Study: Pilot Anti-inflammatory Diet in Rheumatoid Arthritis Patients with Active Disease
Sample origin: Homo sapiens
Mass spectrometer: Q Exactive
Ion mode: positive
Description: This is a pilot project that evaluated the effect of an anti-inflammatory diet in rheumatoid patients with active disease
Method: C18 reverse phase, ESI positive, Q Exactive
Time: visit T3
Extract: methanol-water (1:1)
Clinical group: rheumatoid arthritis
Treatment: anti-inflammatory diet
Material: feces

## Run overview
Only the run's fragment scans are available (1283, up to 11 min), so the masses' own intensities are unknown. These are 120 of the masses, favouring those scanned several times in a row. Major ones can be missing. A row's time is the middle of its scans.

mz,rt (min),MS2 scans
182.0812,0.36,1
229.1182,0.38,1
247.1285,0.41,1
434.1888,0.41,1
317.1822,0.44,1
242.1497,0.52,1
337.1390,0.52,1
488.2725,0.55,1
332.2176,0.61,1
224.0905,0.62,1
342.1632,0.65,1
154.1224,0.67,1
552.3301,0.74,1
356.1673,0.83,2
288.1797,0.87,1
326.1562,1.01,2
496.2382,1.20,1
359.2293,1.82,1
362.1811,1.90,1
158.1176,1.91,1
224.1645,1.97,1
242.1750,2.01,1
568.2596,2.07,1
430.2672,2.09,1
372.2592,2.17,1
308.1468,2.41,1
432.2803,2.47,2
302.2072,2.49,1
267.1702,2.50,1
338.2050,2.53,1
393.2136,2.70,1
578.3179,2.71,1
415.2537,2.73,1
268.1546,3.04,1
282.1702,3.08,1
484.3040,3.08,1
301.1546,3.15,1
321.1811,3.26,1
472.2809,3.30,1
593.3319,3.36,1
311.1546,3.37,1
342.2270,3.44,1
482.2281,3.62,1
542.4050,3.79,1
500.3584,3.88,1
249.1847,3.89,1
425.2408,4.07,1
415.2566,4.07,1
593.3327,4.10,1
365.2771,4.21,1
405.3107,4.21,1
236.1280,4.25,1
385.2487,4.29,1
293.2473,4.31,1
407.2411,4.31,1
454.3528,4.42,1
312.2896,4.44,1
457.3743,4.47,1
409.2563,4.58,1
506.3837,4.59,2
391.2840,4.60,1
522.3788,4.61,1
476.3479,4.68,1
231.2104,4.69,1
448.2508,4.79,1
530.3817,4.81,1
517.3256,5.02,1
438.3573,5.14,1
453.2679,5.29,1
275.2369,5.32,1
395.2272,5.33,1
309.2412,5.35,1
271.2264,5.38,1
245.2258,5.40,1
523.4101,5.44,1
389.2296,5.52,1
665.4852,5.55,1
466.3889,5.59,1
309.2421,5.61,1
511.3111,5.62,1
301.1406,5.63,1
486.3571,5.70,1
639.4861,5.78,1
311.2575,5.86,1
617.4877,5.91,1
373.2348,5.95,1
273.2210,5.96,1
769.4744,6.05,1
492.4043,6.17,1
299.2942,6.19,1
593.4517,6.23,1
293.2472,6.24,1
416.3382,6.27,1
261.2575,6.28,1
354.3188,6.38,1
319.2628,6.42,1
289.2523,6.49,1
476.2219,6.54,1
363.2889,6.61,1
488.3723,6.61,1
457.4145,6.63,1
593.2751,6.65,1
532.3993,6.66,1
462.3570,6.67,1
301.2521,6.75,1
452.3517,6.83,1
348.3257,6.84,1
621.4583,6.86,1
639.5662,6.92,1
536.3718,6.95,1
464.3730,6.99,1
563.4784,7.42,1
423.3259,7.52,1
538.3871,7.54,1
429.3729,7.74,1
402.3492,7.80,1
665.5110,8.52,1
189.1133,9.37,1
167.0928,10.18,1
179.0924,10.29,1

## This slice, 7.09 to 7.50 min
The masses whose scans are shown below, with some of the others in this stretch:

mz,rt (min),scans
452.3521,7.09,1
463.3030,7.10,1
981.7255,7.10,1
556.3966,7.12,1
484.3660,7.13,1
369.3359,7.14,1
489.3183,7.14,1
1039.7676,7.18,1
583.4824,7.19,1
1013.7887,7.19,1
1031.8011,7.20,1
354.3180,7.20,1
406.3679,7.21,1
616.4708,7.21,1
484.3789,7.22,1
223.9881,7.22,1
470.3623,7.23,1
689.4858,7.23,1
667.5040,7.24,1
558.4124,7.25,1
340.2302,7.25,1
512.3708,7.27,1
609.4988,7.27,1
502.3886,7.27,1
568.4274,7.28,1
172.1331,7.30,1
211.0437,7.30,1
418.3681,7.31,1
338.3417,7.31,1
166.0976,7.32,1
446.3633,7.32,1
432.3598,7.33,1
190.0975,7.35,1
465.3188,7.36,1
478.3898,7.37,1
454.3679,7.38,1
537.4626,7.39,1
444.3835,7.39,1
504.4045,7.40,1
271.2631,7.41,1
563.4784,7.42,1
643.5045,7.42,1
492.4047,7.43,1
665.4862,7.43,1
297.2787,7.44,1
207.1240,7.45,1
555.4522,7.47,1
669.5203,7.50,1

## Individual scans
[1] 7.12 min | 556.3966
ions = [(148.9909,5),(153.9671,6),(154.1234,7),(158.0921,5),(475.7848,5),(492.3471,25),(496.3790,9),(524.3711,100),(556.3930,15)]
Mass differences fit CH4O to 524.3711. Small ions: 154.1234 C9H16NO+.

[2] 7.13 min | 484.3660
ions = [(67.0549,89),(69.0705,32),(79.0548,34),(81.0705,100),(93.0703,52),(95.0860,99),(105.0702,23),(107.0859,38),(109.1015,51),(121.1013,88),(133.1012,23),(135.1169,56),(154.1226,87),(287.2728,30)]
Small ions: 154.1226 C9H16NO+, 135.1169 C10H15+, 133.1012 C10H13+, 121.1013 C9H13+, 109.1015 C8H13+, 107.0859 C8H11+, 105.0702 C8H9+, 95.0860 C7H11+, 93.0703 C7H9+, 81.0705 C6H9+, 79.0548 C6H7+, 69.0705 C5H9+.

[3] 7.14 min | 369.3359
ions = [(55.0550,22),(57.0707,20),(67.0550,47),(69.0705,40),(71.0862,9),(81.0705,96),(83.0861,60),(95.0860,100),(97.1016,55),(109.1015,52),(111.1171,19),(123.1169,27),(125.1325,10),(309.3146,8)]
Composition C23H45O3+; not identified further. Estimated probability 1.00.
Peak formulas, by exact mass: 55.0550 = C4H7+ | 57.0707 = C4H9+ | 67.0550 = C5H7+ | 69.0705 = C5H9+ | 71.0862 = C5H11+ | 81.0705 = C6H9+ | 83.0861 = C6H11+ | 95.0860 = C7H11+ | 97.1016 = C7H13+ | 109.1015 = C8H13+ | 111.1171 = C8H15+ | 123.1169 = C9H15+ | 125.1325 = C9H17+ | 309.3146 = C21H41O+ (loss of C2H4O2)

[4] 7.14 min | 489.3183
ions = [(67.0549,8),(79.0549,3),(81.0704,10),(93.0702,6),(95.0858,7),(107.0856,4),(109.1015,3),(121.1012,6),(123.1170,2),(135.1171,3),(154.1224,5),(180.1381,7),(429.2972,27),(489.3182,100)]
C27H46NaO6+; most likely C27H46O6 as [M+Na]+. No structure assigned. Estimated probability 0.96.
Peak formulas, by exact mass: 67.0549 = C5H7+ | 79.0549 = C6H7+ | 81.0704 = C6H9+ | 93.0702 = C7H9+ | 95.0858 = C7H11+ | 107.0856 = C8H11+ | 109.1015 = C8H13+ | 121.1012 = C9H13+ | 123.1170 = C9H15+ | 135.1171 = C10H15+ | 429.2972 = C25H42NaO4+ (loss of C2H4O2) | 489.3182 = precursor

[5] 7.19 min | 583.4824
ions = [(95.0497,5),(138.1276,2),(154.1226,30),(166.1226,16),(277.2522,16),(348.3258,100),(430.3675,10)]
Ion C37H63N2O3+; neutral C37H62N2O3, RDBE 8; structure open.
Peak formulas, by exact mass: 95.0497 = C6H7O+ | 154.1226 = C9H16NO+ | 166.1226 = C10H16NO+ | 277.2522 = C19H33O+ | 348.3258 = C23H42NO+ | 430.3675 = C28H48NO2+ (loss of C9H15NO)

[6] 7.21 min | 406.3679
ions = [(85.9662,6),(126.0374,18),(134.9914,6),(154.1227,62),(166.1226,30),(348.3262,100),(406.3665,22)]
Composition C26H48NO2+; not identified further. Estimated probability 0.95.
Peak formulas, by exact mass: 154.1227 = C9H16NO+ | 166.1226 = C10H16NO+ | 348.3262 = C23H42NO+ (loss of C3H6O) | 406.3665 = precursor

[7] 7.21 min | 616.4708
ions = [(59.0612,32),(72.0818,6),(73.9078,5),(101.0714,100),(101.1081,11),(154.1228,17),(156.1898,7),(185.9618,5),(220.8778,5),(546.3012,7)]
Small ions: 154.1228 C9H16NO+, 101.0714 C4H9N2O+.

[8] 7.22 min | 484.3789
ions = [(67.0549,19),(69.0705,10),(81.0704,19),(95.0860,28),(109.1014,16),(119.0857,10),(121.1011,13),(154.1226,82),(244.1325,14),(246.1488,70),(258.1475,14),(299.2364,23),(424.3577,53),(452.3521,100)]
Ion formula probably C31H50NO3+. Estimated probability 0.55.
Peak formulas, by exact mass: 67.0549 = C5H7+ | 69.0705 = C5H9+ | 81.0704 = C6H9+ | 95.0860 = C7H11+ | 109.1014 = C8H13+ | 119.0857 = C9H11+ | 121.1011 = C9H13+ | 154.1226 = C9H16NO+ | 246.1488 = C15H20NO2+ | 299.2364 = C21H31O+ (loss of C10H19NO2) | 424.3577 = C29H46NO+ (loss of C2H4O2) | 452.3521 = C30H46NO2+ (loss of CH4O)
Ranked candidates for C31H49NO3 [M+H]+: C=C(C)C1CCC2(C(=O)OC)CCC3(C)C(CCC4C5(C)CCC(=NO)C(C)(C)C5CCC43C)C12 (0.14) | something else (0.86)

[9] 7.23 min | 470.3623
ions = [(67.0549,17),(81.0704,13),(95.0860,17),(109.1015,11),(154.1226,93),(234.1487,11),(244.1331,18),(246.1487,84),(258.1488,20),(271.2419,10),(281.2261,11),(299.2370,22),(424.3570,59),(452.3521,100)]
Composition C30H48NO3+; not identified further. Estimated probability 0.97.
Peak formulas, by exact mass: 67.0549 = C5H7+ | 81.0704 = C6H9+ | 95.0860 = C7H11+ | 109.1015 = C8H13+ | 154.1226 = C9H16NO+ | 234.1487 = C14H20NO2+ | 244.1331 = C15H18NO2+ | 246.1487 = C15H20NO2+ | 258.1488 = C16H20NO2+ | 271.2419 = C20H31+ (loss of C10H17NO3) | 281.2261 = C21H29+ (loss of C9H19NO3) | 299.2370 = C21H31O+ (loss of C9H17NO2) | 424.3570 = C29H46NO+ (loss of CH2O2) | 452.3521 = C30H46NO2+ (loss of H2O)

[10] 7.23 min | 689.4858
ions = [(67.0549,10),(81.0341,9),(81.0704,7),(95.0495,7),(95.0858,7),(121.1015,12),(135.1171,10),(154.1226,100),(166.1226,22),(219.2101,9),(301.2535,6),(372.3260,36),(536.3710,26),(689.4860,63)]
Small ions: 166.1226 C10H16NO+, 154.1226 C9H16NO+, 135.1171 C10H15+, 121.1015 C9H13+, 95.0858 C7H11+, 95.0495 C6H7O+, 81.0704 C6H9+, 81.0341 C5H5O+.

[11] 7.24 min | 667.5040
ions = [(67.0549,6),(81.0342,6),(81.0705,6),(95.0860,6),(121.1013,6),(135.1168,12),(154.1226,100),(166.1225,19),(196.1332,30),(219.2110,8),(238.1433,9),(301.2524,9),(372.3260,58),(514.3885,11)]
Ion formula probably C41H67N2O5+. Estimated probability 0.55.
Peak formulas, by exact mass: 67.0549 = C5H7+ | 81.0342 = C5H5O+ | 81.0705 = C6H9+ | 95.0860 = C7H11+ | 121.1013 = C9H13+ | 135.1168 = C10H15+ | 154.1226 = C9H16NO+ | 166.1225 = C10H16NO+ | 196.1332 = C11H18NO2+ | 219.2110 = C16H27+ | 238.1433 = C13H20NO3+ | 301.2524 = C21H33O+ | 372.3260 = C25H42NO+ | 514.3885 = C32H52NO4+ (loss of C9H15NO)

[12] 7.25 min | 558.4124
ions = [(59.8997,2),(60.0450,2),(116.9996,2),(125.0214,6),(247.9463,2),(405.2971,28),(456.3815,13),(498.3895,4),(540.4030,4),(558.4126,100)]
Tentative formulas, best first: C32H57NNaO5+ 0.13. Mass differences fit H2O to 540.4030. Small ions: 60.0450 C2H6NO+.

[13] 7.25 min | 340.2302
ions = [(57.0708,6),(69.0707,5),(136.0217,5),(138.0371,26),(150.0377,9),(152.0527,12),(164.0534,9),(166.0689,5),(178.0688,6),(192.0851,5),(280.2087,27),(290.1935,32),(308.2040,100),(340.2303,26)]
C19H34NO2S+; most likely C19H33NO2S as [M+H]+. No structure assigned. Estimated probability 0.96.
Peak formulas, by exact mass: 57.0708 = C4H9+ | 69.0707 = C5H9+ | 136.0217 = C7H6NS+ | 138.0371 = C7H8NS+ | 150.0377 = C8H8NS+ | 152.0527 = C8H10NS+ (loss of C11H24O2) | 164.0534 = C9H10NS+ | 166.0689 = C9H12NS+ (loss of C10H22O2) | 178.0688 = C10H12NS+ | 280.2087 = C17H30NS+ (loss of C2H4O2) | 290.1935 = C18H28NS+ | 308.2040 = C18H30NOS+ (loss of CH4O) | 340.2303 = precursor

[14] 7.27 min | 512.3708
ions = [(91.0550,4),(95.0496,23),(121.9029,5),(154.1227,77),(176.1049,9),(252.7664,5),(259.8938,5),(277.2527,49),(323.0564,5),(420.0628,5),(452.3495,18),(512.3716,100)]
Tentative formulas, best first: C25H55NO7P+ 0.75. Assuming C25H55NO7P+: assigned ions: 452.3495 C23H51NO5P+, 277.2527 C19H33O+, 154.1227 C9H16NO+, 95.0496 C6H7O+, 91.0550 C7H7+. Mass differences fit C2H4O2 to 452.3495.

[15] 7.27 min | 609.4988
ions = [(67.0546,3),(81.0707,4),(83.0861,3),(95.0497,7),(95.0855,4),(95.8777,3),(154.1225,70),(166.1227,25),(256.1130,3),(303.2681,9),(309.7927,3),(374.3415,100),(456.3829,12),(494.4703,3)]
Tentative formulas, best first: C39H65N2O3+ 0.66. Top candidate: [M+H]+ of C39H64N2O3. Assuming C39H65N2O3+: fragments: 456.3829 C30H50NO2+, 374.3415 C25H44NO+, 303.2681 C21H35O+, 166.1227 C10H16NO+, 154.1225 C9H16NO+, 95.0497 C6H7O+.

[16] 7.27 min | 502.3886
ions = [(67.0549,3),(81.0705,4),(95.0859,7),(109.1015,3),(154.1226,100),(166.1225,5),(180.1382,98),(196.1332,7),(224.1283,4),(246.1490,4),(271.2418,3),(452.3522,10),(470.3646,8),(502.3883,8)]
Ion formula probably C31H52NO4+. Estimated probability 0.87.
Peak formulas, by exact mass: 81.0705 = C6H9+ | 95.0859 = C7H11+ | 154.1226 = C9H16NO+ | 166.1225 = C10H16NO+ | 180.1382 = C11H18NO+ | 196.1332 = C11H18NO2+ | 246.1490 = C15H20NO2+ | 452.3522 = C30H46NO2+ | 470.3646 = C30H48NO3+ (loss of CH4O) | 502.3883 = precursor

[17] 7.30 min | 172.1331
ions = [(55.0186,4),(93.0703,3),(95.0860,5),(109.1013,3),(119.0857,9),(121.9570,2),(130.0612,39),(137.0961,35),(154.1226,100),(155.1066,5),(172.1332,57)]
[M+H]+ of gabapentin (C9H17NO2); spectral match. NCC1(CC(=O)O)CCCCC1.
Peak formulas, by exact mass: 55.0186 = C3H3O+ (loss of C6H15NO) | 93.0703 = C7H9+ | 95.0860 = C7H11+ (loss of C2H7NO2) | 109.1013 = C8H13+ (loss of CH5NO2) | 119.0857 = C9H11+ (loss of 2 H2O + NH3) | 137.0961 = C9H13O+ (loss of H2O + NH3) | 154.1226 = C9H16NO+ (loss of H2O) | 155.1066 = C9H15O2+ (loss of NH3) | 172.1332 = precursor

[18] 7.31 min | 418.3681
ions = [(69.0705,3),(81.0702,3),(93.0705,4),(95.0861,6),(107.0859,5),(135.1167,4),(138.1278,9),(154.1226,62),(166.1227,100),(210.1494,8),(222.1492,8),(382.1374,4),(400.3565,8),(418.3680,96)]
Composition C27H48NO2+; not identified further. Estimated probability 0.99.
Peak formulas, by exact mass: 95.0861 = C7H11+ | 107.0859 = C8H11+ | 135.1167 = C10H15+ | 138.1278 = C9H16N+ | 154.1226 = C9H16NO+ | 166.1227 = C10H16NO+ | 210.1494 = C12H20NO2+ | 222.1492 = C13H20NO2+ (loss of C14H28) | 400.3565 = C27H46NO+ (loss of H2O) | 418.3680 = precursor

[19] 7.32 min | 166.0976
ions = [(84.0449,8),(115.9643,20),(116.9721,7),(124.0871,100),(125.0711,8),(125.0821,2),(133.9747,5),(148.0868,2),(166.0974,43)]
C8H12N3O+; most likely C8H11N3O as [M+H]+. No structure assigned. Estimated probability 0.96.
Peak formulas, by exact mass: 84.0449 = C4H6NO+ (loss of C4H6N2) | 124.0871 = C6H10N3+ (loss of C2H2O) | 125.0711 = C6H9N2O+ (loss of C2H3N) | 166.0974 = precursor
Ranked candidates for C8H11N3O [M+H]+: N-(4,6-dimethylpyrimidin-2-yl)acetamide, CC(=O)Nc1nc(C)cc(C)n1 (0.05) | N-(2,5-dimethylpyrimidin-4-yl)acetamide, CC(=O)Nc1nc(C)ncc1C (in silico) (0.05) | something else (0.90)

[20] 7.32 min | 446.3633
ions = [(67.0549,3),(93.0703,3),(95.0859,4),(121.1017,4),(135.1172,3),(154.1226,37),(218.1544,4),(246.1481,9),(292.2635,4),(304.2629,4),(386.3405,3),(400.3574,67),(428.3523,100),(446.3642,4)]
Composition C28H48NO3+; not identified further. Estimated probability 0.99.
Peak formulas, by exact mass: 95.0859 = C7H11+ | 154.1226 = C9H16NO+ | 400.3574 = C27H46NO+ (loss of CH2O2) | 428.3523 = C28H46NO2+ (loss of H2O) | 446.3642 = precursor

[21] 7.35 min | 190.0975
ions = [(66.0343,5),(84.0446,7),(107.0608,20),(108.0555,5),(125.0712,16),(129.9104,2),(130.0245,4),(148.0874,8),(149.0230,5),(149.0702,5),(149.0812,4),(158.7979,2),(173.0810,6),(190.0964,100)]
Composition C10H12N3O+; not identified further. Estimated probability 0.99.
Peak formulas, by exact mass: 66.0343 = C4H4N+ (loss of C6H8N2O) | 84.0446 = C4H6NO+ (loss of C6H6N2) | 107.0608 = C6H7N2+ (loss of C4H5NO) | 108.0555 = C5H6N3+ (loss of C5H6O) | 125.0712 = C6H9N2O+ (loss of C4H3N) | 148.0874 = C8H10N3+ (loss of C2H2O) | 149.0702 = C8H9N2O+ (loss of C2H3N) | 190.0964 = precursor

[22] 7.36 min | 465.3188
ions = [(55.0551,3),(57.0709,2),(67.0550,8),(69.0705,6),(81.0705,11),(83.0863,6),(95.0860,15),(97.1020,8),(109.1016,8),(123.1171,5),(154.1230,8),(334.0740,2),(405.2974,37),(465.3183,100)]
C25H46NaO6+; most likely C25H46O6 as [M+Na]+. No structure assigned. Estimated probability 0.98.
Peak formulas, by exact mass: 55.0551 = C4H7+ | 57.0709 = C4H9+ | 67.0550 = C5H7+ | 69.0705 = C5H9+ | 81.0705 = C6H9+ | 83.0863 = C6H11+ | 95.0860 = C7H11+ | 97.1020 = C7H13+ | 109.1016 = C8H13+ | 123.1171 = C9H15+ | 405.2974 = C23H42NaO4+ (loss of C2H4O2) | 465.3183 = precursor
Ranked candidates for C25H46O6 [M+Na]+: CCCCCCCCCCCCCCCCC(OC(C)=O)C(COC(C)=O)OC(C)=O (in silico) (0.09) | something else (0.91)

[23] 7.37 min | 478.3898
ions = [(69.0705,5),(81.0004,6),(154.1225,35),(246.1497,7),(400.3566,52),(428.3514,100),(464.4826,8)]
Tentative formulas, best first: C29H52NO4+ 0.60. Top candidate: [M+H]+ of C29H51NO4. Assuming C29H52NO4+: assigned ions: 428.3514 C28H46NO2+, 400.3566 C27H46NO+, 246.1497 C15H20NO2+, 154.1225 C9H16NO+, 69.0705 C5H9+.

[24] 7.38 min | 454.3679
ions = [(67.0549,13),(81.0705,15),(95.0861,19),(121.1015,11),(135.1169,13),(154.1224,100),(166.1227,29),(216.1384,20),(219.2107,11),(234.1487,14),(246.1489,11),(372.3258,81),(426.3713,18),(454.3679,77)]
Composition C30H48NO2+; not identified further. Estimated probability 0.99.
Peak formulas, by exact mass: 67.0549 = C5H7+ | 81.0705 = C6H9+ | 95.0861 = C7H11+ | 121.1015 = C9H13+ | 135.1169 = C10H15+ | 154.1224 = C9H16NO+ | 166.1227 = C10H16NO+ | 216.1384 = C14H18NO+ | 219.2107 = C16H27+ | 234.1487 = C14H20NO2+ | 246.1489 = C15H20NO2+ | 372.3258 = C25H42NO+ (loss of C5H6O) | 454.3679 = precursor

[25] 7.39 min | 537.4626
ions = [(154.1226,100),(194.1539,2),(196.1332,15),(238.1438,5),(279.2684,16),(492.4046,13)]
Formula C32H60N2O4 ([M+H]+), rings plus double bonds: 4. No structure assigned.
Peak formulas, by exact mass: 154.1226 = C9H16NO+ | 196.1332 = C11H18NO2+ | 238.1438 = C13H20NO3+ | 279.2684 = C19H35O+ | 492.4046 = C30H54NO4+ (loss of C2H7N)

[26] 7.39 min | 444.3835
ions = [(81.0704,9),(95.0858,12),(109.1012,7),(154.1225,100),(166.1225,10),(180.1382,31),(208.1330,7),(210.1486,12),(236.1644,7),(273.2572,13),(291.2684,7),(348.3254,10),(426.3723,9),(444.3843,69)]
Composition C29H50NO2+; not identified further. Estimated probability 0.95.
Peak formulas, by exact mass: 81.0704 = C6H9+ | 95.0858 = C7H11+ | 109.1012 = C8H13+ | 154.1225 = C9H16NO+ | 166.1225 = C10H16NO+ | 180.1382 = C11H18NO+ | 208.1330 = C12H18NO2+ | 210.1486 = C12H20NO2+ | 236.1644 = C14H22NO2+ | 273.2572 = C20H33+ (loss of C9H17NO2) | 291.2684 = C20H35O+ (loss of C9H15NO) | 348.3254 = C23H42NO+ (loss of C6H8O) | 426.3723 = C29H48NO+ (loss of H2O) | 444.3843 = precursor

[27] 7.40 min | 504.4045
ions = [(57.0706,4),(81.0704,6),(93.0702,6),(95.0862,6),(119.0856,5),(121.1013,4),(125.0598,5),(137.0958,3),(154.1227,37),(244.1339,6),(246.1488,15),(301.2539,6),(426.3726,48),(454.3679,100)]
Ion formula probably C31H54NO4+. Estimated probability 0.80.
Peak formulas, by exact mass: 81.0704 = C6H9+ | 93.0702 = C7H9+ | 95.0862 = C7H11+ | 119.0856 = C9H11+ | 125.0598 = C7H9O2+ | 154.1227 = C9H16NO+ | 244.1339 = C15H18NO2+ | 246.1488 = C15H20NO2+ | 301.2539 = C21H33O+ | 426.3726 = C29H48NO+ (loss of C2H6O3) | 454.3679 = C30H48NO2+

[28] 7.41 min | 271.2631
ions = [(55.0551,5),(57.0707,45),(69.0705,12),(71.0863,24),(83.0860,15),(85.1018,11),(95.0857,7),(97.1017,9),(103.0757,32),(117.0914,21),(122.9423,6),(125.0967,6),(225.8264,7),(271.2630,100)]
C17H35O2+; most likely C17H34O2 as [M+H]+. No structure assigned. Estimated probability 0.98. Likely class: Fatty Acyls.
Peak formulas, by exact mass: 55.0551 = C4H7+ | 57.0707 = C4H9+ | 69.0705 = C5H9+ | 71.0863 = C5H11+ | 83.0860 = C6H11+ (loss of C11H24O2) | 85.1018 = C6H13+ (loss of C11H22O2) | 95.0857 = C7H11+ | 97.1017 = C7H13+ (loss of C10H22O2) | 103.0757 = C5H11O2+ (loss of C12H24) | 117.0914 = C6H13O2+ (loss of C11H22) | 125.0967 = C8H13O+ | 271.2630 = precursor

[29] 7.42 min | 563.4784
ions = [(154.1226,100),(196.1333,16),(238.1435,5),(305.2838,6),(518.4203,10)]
Tentative formulas, best first: C34H63N2O4+ 0.82. Top candidate: [M+H]+ of C34H62N2O4. Assuming C34H63N2O4+: assigned ions: 518.4203 C32H56NO4+, 305.2838 C21H37O+, 238.1435 C13H20NO3+, 196.1333 C11H18NO2+, 154.1226 C9H16NO+. Mass differences fit C2H7N to 518.4203.

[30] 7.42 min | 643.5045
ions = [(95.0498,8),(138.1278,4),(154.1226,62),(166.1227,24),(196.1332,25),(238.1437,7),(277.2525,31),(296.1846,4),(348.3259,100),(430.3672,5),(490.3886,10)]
Tentative formulas, best first: C39H67N2O5+ 0.76. Assuming C39H67N2O5+: fragments: 490.3886 C30H52NO4+, 430.3672 C28H48NO2+, 348.3259 C23H42NO+, 277.2525 C19H33O+, 238.1437 C13H20NO3+, 196.1332 C11H18NO2+, 166.1227 C10H16NO+, 154.1226 C9H16NO+, 138.1278 C9H16N+, 95.0498 C6H7O+.

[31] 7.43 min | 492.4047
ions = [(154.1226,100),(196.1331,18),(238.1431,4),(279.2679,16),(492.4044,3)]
Ion formula probably C30H54NO4+. Estimated probability 0.76.
Peak formulas, by exact mass: 154.1226 = C9H16NO+ | 196.1331 = C11H18NO2+ | 279.2679 = C19H35O+ | 492.4044 = precursor

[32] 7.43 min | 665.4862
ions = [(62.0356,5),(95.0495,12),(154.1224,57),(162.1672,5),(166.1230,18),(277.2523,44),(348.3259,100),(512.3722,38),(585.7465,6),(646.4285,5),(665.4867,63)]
Tentative formulas, best first: C34H70N2O8P+ 0.38. Small ions: 166.1230 C10H16NO+, 95.0495 C6H7O+.

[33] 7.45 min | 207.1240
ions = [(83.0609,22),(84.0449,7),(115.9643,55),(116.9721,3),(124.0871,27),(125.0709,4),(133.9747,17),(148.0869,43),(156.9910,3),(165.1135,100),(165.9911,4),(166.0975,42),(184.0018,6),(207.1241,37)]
Composition C10H15N4O+; not identified further. Estimated probability 0.95.
Peak formulas, by exact mass: 83.0609 = C4H7N2+ (loss of C6H8N2O) | 84.0449 = C4H6NO+ (loss of C6H9N3) | 124.0871 = C6H10N3+ (loss of C4H5NO) | 125.0709 = C6H9N2O+ (loss of C4H6N2) | 148.0869 = C8H10N3+ (loss of C2H5NO) | 165.1135 = C8H13N4+ (loss of C2H2O) | 166.0975 = C8H12N3O+ (loss of C2H3N) | 207.1241 = precursor

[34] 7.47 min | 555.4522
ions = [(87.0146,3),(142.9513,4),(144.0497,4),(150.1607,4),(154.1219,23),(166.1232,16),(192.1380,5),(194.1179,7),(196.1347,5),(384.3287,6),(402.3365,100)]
Tentative formulas, best first: C35H59N2O3+ 0.26. Small ions: 166.1232 C10H16NO+.

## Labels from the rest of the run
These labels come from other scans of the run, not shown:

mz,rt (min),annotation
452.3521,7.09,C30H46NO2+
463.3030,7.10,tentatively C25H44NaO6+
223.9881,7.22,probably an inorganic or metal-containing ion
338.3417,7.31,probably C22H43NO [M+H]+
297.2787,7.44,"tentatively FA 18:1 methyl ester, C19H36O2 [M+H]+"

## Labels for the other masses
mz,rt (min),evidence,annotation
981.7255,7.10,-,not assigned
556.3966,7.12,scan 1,not assigned
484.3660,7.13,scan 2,not assigned
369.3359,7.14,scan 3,C23H45O3+
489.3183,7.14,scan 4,probably C27H46O6 [M+Na]+
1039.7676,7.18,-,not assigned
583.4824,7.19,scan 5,C37H63N2O3+
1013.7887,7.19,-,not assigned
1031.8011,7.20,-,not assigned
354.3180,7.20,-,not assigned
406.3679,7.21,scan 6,C26H48NO2+
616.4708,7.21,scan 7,not assigned
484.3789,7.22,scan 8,tentatively C31H50NO3+
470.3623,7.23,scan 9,C30H48NO3+
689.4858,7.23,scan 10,not assigned
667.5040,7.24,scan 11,tentatively C41H67N2O5+
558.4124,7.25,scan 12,not assigned
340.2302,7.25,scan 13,probably C19H33NO2S [M+H]+
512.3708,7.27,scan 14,not assigned
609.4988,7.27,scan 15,not assigned
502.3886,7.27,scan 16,tentatively C31H52NO4+
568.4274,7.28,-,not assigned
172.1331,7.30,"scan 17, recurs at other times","putatively gabapentin, C9H17NO2 [M+H]+ (perhaps background, or a peak's tail)"
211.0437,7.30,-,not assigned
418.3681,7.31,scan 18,C27H48NO2+
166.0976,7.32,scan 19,probably C8H11N3O [M+H]+
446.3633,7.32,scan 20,C28H48NO3+
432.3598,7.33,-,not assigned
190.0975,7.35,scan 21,C10H12N3O+
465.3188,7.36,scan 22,probably C25H46O6 [M+Na]+
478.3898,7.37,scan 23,not assigned
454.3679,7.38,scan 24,C30H48NO2+
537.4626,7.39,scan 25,probably C32H60N2O4 [M+H]+
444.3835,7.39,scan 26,C29H50NO2+
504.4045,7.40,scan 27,tentatively C31H54NO4+
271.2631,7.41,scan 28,probably C17H34O2 [M+H]+
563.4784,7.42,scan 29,not assigned
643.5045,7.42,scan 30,not assigned
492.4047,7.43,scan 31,tentatively C30H54NO4+
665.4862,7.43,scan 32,not assigned
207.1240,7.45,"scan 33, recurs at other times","C10H15N4O+ (perhaps background, or a peak's tail)"
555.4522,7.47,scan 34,not assigned
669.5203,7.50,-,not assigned